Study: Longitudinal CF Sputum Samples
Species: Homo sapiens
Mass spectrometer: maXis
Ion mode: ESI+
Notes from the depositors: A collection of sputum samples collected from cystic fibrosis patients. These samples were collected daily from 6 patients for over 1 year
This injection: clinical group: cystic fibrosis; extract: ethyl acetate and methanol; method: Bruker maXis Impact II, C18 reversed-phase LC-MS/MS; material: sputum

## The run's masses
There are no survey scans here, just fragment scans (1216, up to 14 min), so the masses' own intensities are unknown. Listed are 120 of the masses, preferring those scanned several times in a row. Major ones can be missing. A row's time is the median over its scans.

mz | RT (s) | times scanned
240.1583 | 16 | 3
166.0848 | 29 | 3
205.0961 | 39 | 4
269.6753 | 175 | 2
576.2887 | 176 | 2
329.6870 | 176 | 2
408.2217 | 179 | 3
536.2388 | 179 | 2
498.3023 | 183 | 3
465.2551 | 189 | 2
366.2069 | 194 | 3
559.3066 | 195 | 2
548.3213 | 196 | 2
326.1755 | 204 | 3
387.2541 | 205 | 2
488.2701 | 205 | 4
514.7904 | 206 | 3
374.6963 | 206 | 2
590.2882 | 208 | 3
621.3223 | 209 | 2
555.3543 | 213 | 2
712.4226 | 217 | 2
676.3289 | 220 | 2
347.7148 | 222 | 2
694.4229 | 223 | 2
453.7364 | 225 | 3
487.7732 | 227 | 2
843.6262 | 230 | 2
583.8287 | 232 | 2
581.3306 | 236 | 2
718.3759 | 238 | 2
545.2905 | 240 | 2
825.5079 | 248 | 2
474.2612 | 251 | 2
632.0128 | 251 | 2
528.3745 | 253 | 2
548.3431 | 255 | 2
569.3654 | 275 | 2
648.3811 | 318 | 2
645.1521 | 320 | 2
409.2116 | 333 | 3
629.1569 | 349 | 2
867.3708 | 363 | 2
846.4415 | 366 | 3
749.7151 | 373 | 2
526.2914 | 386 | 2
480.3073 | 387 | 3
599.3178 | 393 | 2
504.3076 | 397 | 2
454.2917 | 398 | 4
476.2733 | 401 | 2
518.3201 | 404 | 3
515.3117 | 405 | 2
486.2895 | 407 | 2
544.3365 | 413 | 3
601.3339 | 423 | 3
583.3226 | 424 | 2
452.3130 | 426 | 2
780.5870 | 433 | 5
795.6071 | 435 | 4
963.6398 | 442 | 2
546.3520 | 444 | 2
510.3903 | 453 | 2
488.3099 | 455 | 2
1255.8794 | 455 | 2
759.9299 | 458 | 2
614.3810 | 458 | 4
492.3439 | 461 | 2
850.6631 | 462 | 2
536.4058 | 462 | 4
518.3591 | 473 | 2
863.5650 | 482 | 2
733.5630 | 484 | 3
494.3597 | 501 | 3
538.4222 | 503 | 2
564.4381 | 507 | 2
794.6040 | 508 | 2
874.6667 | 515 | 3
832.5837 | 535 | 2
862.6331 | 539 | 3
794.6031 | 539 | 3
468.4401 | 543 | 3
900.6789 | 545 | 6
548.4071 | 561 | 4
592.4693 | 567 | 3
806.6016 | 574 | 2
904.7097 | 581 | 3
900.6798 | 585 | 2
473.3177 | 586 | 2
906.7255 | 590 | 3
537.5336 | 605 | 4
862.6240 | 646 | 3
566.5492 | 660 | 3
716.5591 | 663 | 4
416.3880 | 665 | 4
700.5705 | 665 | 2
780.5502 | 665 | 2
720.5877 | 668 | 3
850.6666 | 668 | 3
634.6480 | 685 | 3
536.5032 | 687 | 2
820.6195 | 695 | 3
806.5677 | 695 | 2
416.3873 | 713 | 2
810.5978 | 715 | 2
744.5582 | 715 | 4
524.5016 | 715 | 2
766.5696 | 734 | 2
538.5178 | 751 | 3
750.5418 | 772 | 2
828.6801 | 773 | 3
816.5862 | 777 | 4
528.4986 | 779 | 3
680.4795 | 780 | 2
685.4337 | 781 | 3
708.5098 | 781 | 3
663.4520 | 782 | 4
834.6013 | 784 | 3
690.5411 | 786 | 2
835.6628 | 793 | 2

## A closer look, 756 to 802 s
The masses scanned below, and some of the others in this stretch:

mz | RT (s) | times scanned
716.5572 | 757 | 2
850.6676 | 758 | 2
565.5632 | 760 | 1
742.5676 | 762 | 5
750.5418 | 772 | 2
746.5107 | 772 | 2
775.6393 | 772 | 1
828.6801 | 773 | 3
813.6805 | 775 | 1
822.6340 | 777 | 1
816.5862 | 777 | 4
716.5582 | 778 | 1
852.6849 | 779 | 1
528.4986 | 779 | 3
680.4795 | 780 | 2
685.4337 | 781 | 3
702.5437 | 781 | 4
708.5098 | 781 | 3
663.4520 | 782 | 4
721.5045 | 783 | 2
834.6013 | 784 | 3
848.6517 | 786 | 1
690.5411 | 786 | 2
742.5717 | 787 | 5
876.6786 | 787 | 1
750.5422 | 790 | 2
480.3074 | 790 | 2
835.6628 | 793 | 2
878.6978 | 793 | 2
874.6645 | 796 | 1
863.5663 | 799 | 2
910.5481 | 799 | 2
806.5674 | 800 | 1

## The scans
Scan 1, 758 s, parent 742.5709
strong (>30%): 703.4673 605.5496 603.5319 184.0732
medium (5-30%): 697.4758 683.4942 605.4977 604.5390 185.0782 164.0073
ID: Tentative composition C42H81NO7P+. This scan alone may not settle the call.

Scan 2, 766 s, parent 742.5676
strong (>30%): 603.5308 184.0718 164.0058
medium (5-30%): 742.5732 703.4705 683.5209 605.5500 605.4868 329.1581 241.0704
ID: Tentative composition C40H82NNaO7P+. Another ion of the same compound would help confirm this.

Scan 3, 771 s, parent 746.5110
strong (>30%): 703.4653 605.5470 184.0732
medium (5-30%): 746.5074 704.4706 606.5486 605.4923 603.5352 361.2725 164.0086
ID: Tentative composition C43H73NO7P+. This scan alone may not settle the call.

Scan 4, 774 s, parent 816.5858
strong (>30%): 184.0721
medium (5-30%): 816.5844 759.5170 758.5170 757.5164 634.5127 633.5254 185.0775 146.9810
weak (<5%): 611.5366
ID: Tentative composition C46H84NNaO7P+. Likely class: Glycerophospholipids.
Assigned peaks:
146.9810: C2H5NaO4P+
611.5366: C41H71O3+
758.5170: C43H76NaO7P+•
816.5844: C46H84NNaO7P+ precursor

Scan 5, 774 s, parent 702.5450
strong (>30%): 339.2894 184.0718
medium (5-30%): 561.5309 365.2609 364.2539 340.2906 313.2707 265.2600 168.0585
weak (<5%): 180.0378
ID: Composition C39H77NO7P+; not identified further. This scan alone may not settle the call.
Assigned peaks:
313.2707: C19H37O3+
339.2894: C24H37N+•
561.5309: C34H74O3P+

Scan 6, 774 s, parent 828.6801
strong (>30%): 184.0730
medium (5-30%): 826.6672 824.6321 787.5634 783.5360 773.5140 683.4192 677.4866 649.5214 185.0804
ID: A weak lead: PC O-40:2, C48H94NO7P, [M+H]+. This scan alone may not settle the call.
Assigned peaks:
185.0804: C9H13O4+

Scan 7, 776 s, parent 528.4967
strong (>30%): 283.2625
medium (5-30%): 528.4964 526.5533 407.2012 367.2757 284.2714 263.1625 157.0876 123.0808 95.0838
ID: Tentative composition C32H66NO4+. Likely class: Fatty Acyls.
Assigned peaks:
283.2625: C18H35O2+
528.4964: C32H66NO4+ precursor

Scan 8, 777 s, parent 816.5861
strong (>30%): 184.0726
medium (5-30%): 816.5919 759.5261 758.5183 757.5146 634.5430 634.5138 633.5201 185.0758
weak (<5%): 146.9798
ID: Tentative composition C46H84NNaO7P+.
Assigned peaks:
759.5261: C43H77NaO7P+
816.5919: C46H84NNaO7P+ precursor

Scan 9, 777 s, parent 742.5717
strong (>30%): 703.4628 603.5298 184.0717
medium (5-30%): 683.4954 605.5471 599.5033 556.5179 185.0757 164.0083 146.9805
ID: C42H81NO7P+; most likely C42H80NO7P as [M+H]+. No structure assigned. Likely class: Glycerophospholipids.
Assigned peaks:
603.5298: C39H71O4+
605.5471: C39H73O4+
683.4954: C39H72O7P+

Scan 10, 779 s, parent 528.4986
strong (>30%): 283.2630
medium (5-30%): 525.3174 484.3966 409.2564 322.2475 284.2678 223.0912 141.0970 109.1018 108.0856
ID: Tentative composition C32H66NO4+. This scan alone may not settle the call.

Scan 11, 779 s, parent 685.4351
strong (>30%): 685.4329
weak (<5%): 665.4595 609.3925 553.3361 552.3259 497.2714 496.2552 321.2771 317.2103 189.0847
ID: Tentative composition C42H63NaO4P+. Another ion of the same compound would help confirm this.

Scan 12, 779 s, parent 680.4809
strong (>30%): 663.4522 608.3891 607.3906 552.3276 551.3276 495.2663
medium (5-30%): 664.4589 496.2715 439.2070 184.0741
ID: Tentative composition C42H67NO4P+. This scan alone may not settle the call.

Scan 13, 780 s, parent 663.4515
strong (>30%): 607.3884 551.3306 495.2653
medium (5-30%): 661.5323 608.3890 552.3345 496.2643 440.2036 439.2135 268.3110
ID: Composition C42H64O4P+; not identified further. This scan alone may not settle the call.

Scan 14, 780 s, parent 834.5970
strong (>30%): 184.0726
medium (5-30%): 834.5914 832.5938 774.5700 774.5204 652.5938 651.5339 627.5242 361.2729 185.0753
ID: Likely the lipid PC 40:6 (C48H84NO8P, [M+H]+).
Assigned peaks:
361.2729: C23H37O3+
834.5914: C48H85NO8P+ precursor

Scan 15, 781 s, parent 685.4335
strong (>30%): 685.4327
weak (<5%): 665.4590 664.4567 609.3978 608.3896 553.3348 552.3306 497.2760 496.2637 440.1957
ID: [M+Na]+ of C42H63O4P, probably Tris(2,4-di-tert-butylphenyl)phosphate, CC(C)(C)c1ccc(OP(=O)(Oc2ccc(C(C)(C)C)cc2C(C)(C)C)Oc2ccc(C(C)(C)C)cc2C(C)(C)C)c(C(C)(C)C)c1. Likely class: Organic phosphoric acids and derivatives. Another ion of the same compound would help confirm this.
Assigned peaks:
608.3896: C36H58NaO4P+•
609.3978: C36H59NaO4P+
685.4327: C42H63NaO4P+ precursor

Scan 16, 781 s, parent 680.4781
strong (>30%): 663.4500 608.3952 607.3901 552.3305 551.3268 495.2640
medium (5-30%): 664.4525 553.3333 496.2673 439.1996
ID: Comes out with scan 15, and together they fit one molecule, C42H63O4P, as [M+Na]+ there and [M+NH4]+ here. That would make the ion C42H67NO4P+.
Assigned peaks:
439.1996: C26H32O4P+
495.2640: C30H40O4P+
551.3268: C34H48O4P+
663.4500: C42H64O4P+

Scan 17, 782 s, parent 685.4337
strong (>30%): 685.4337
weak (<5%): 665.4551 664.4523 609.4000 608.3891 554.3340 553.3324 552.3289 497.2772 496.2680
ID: [M+Na]+ of C42H63O4P, probably Tris(2,4-di-tert-butylphenyl)phosphate, CC(C)(C)c1ccc(OP(=O)(Oc2ccc(C(C)(C)C)cc2C(C)(C)C)Oc2ccc(C(C)(C)C)cc2C(C)(C)C)c(C(C)(C)C)c1. Likely class: Organic phosphoric acids and derivatives. Another ion of the same compound would help confirm this.
Assigned peaks:
552.3289: C32H50NaO4P+•
685.4337: C42H63NaO4P+ precursor

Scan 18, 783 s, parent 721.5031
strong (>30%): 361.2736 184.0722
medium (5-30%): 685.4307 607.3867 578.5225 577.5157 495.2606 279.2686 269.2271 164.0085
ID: Tentative composition C44H70N2O4P+. Another ion of the same compound would help confirm this.
Assigned peaks:
495.2606: C30H40O4P+
577.5157: C40H67NO+•
607.3867: C38H56O4P+

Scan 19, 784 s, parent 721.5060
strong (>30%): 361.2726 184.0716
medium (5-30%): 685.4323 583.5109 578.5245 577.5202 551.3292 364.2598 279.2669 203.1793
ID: Tentative composition C44H70N2O4P+. Another ion of the same compound would help confirm this.

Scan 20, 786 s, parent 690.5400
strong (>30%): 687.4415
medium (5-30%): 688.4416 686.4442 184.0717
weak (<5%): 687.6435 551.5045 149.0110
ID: Tentative composition C38H77NO7P+. Much of the strong signal is not assigned to this ion.

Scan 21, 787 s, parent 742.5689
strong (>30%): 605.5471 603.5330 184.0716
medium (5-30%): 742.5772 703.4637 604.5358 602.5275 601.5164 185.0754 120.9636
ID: Likely the lipid PC O-34:3 (C42H80NO7P, [M+H]+). This scan alone may not settle the call.
Assigned peaks:
601.5164: C39H69O4+
603.5330: C39H71O4+
605.5471: C39H73O4+
742.5772: C42H81NO7P+ precursor

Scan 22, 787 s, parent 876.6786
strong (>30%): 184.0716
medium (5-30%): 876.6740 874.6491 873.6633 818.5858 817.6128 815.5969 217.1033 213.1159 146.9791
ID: A weak lead: PC O-44:6, C52H94NO7P, [M+H]+. This scan alone may not settle the call.

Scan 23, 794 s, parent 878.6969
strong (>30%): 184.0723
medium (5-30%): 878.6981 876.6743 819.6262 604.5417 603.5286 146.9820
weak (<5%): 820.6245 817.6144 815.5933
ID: C52H97NO7P+; most likely C52H96NO7P as [M+H]+. No structure assigned.
Assigned peaks:
603.5286: C39H71O4+
604.5417: C35H75NO4P+
878.6981: C52H97NO7P+ precursor

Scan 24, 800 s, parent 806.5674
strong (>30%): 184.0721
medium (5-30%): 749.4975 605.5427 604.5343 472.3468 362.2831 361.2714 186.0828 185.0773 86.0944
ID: Likely the lipid PC 38:6 (C46H80NO8P, [M+H]+).
Assigned peaks:
361.2714: C23H37O3+
362.2831: C26H36N+

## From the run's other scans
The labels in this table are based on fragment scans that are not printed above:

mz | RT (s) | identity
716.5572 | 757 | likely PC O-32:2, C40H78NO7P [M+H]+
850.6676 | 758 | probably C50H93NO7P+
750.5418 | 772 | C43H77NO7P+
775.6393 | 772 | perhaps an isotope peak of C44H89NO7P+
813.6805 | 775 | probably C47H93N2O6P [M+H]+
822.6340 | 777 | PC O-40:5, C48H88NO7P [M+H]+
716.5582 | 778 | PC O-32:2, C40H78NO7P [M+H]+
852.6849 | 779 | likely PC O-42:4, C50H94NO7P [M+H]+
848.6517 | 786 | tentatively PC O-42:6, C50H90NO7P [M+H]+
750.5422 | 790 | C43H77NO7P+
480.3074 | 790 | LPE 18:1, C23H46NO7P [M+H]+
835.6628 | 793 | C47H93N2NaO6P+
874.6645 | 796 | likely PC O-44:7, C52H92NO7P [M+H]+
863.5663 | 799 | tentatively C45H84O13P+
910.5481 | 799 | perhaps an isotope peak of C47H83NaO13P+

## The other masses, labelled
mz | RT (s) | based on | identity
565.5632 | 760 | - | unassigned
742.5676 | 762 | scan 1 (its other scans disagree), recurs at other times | tentatively C42H81NO7P+ (perhaps background, or a peak's tail)
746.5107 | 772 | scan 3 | tentatively C43H73NO7P+
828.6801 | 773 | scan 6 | tentatively PC O-40:2, C48H94NO7P [M+H]+
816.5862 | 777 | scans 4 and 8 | tentatively C46H84NNaO7P+
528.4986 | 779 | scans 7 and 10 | tentatively C32H66NO4+
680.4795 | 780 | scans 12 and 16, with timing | probably [M+NH4]+ of the molecule that gives 685.4337 (likely Tris(2,4-di-tert-butylphenyl)phosphate), usually a lab contaminant
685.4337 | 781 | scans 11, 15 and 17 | likely Tris(2,4-di-tert-butylphenyl)phosphate, C42H63O4P [M+Na]+, usually a lab contaminant
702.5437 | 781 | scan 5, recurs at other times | probably C39H77NO7P+ (perhaps background, or a peak's tail)
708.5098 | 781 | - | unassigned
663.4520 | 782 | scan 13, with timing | probably [M+H]+ of the molecule that gives 685.4337 (likely Tris(2,4-di-tert-butylphenyl)phosphate), usually a lab contaminant
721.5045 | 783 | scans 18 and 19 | tentatively C44H70N2O4P+
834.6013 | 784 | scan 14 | likely PC 40:6, C48H84NO8P [M+H]+
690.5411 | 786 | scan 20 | tentatively C38H77NO7P+ (the spectrum may be mixed)
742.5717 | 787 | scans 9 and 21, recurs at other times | likely PC O-34:3, C42H80NO7P [M+H]+ (perhaps background, or a peak's tail)
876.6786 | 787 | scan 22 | tentatively PC O-44:6, C52H94NO7P [M+H]+
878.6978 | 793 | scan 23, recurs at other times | probably C52H96NO7P [M+H]+ (perhaps background, or a peak's tail)
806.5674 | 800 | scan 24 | likely PC 38:6, C46H80NO8P [M+H]+

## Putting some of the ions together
- At 781 s, 3 masses probably come from one molecule, likely Tris(2,4-di-tert-butylphenyl)phosphate (C42H63O4P), usually a lab contaminant: 685.4337 [M+Na]+, 663.4520 [M+H]+ and 680.4795 [M+NH4]+.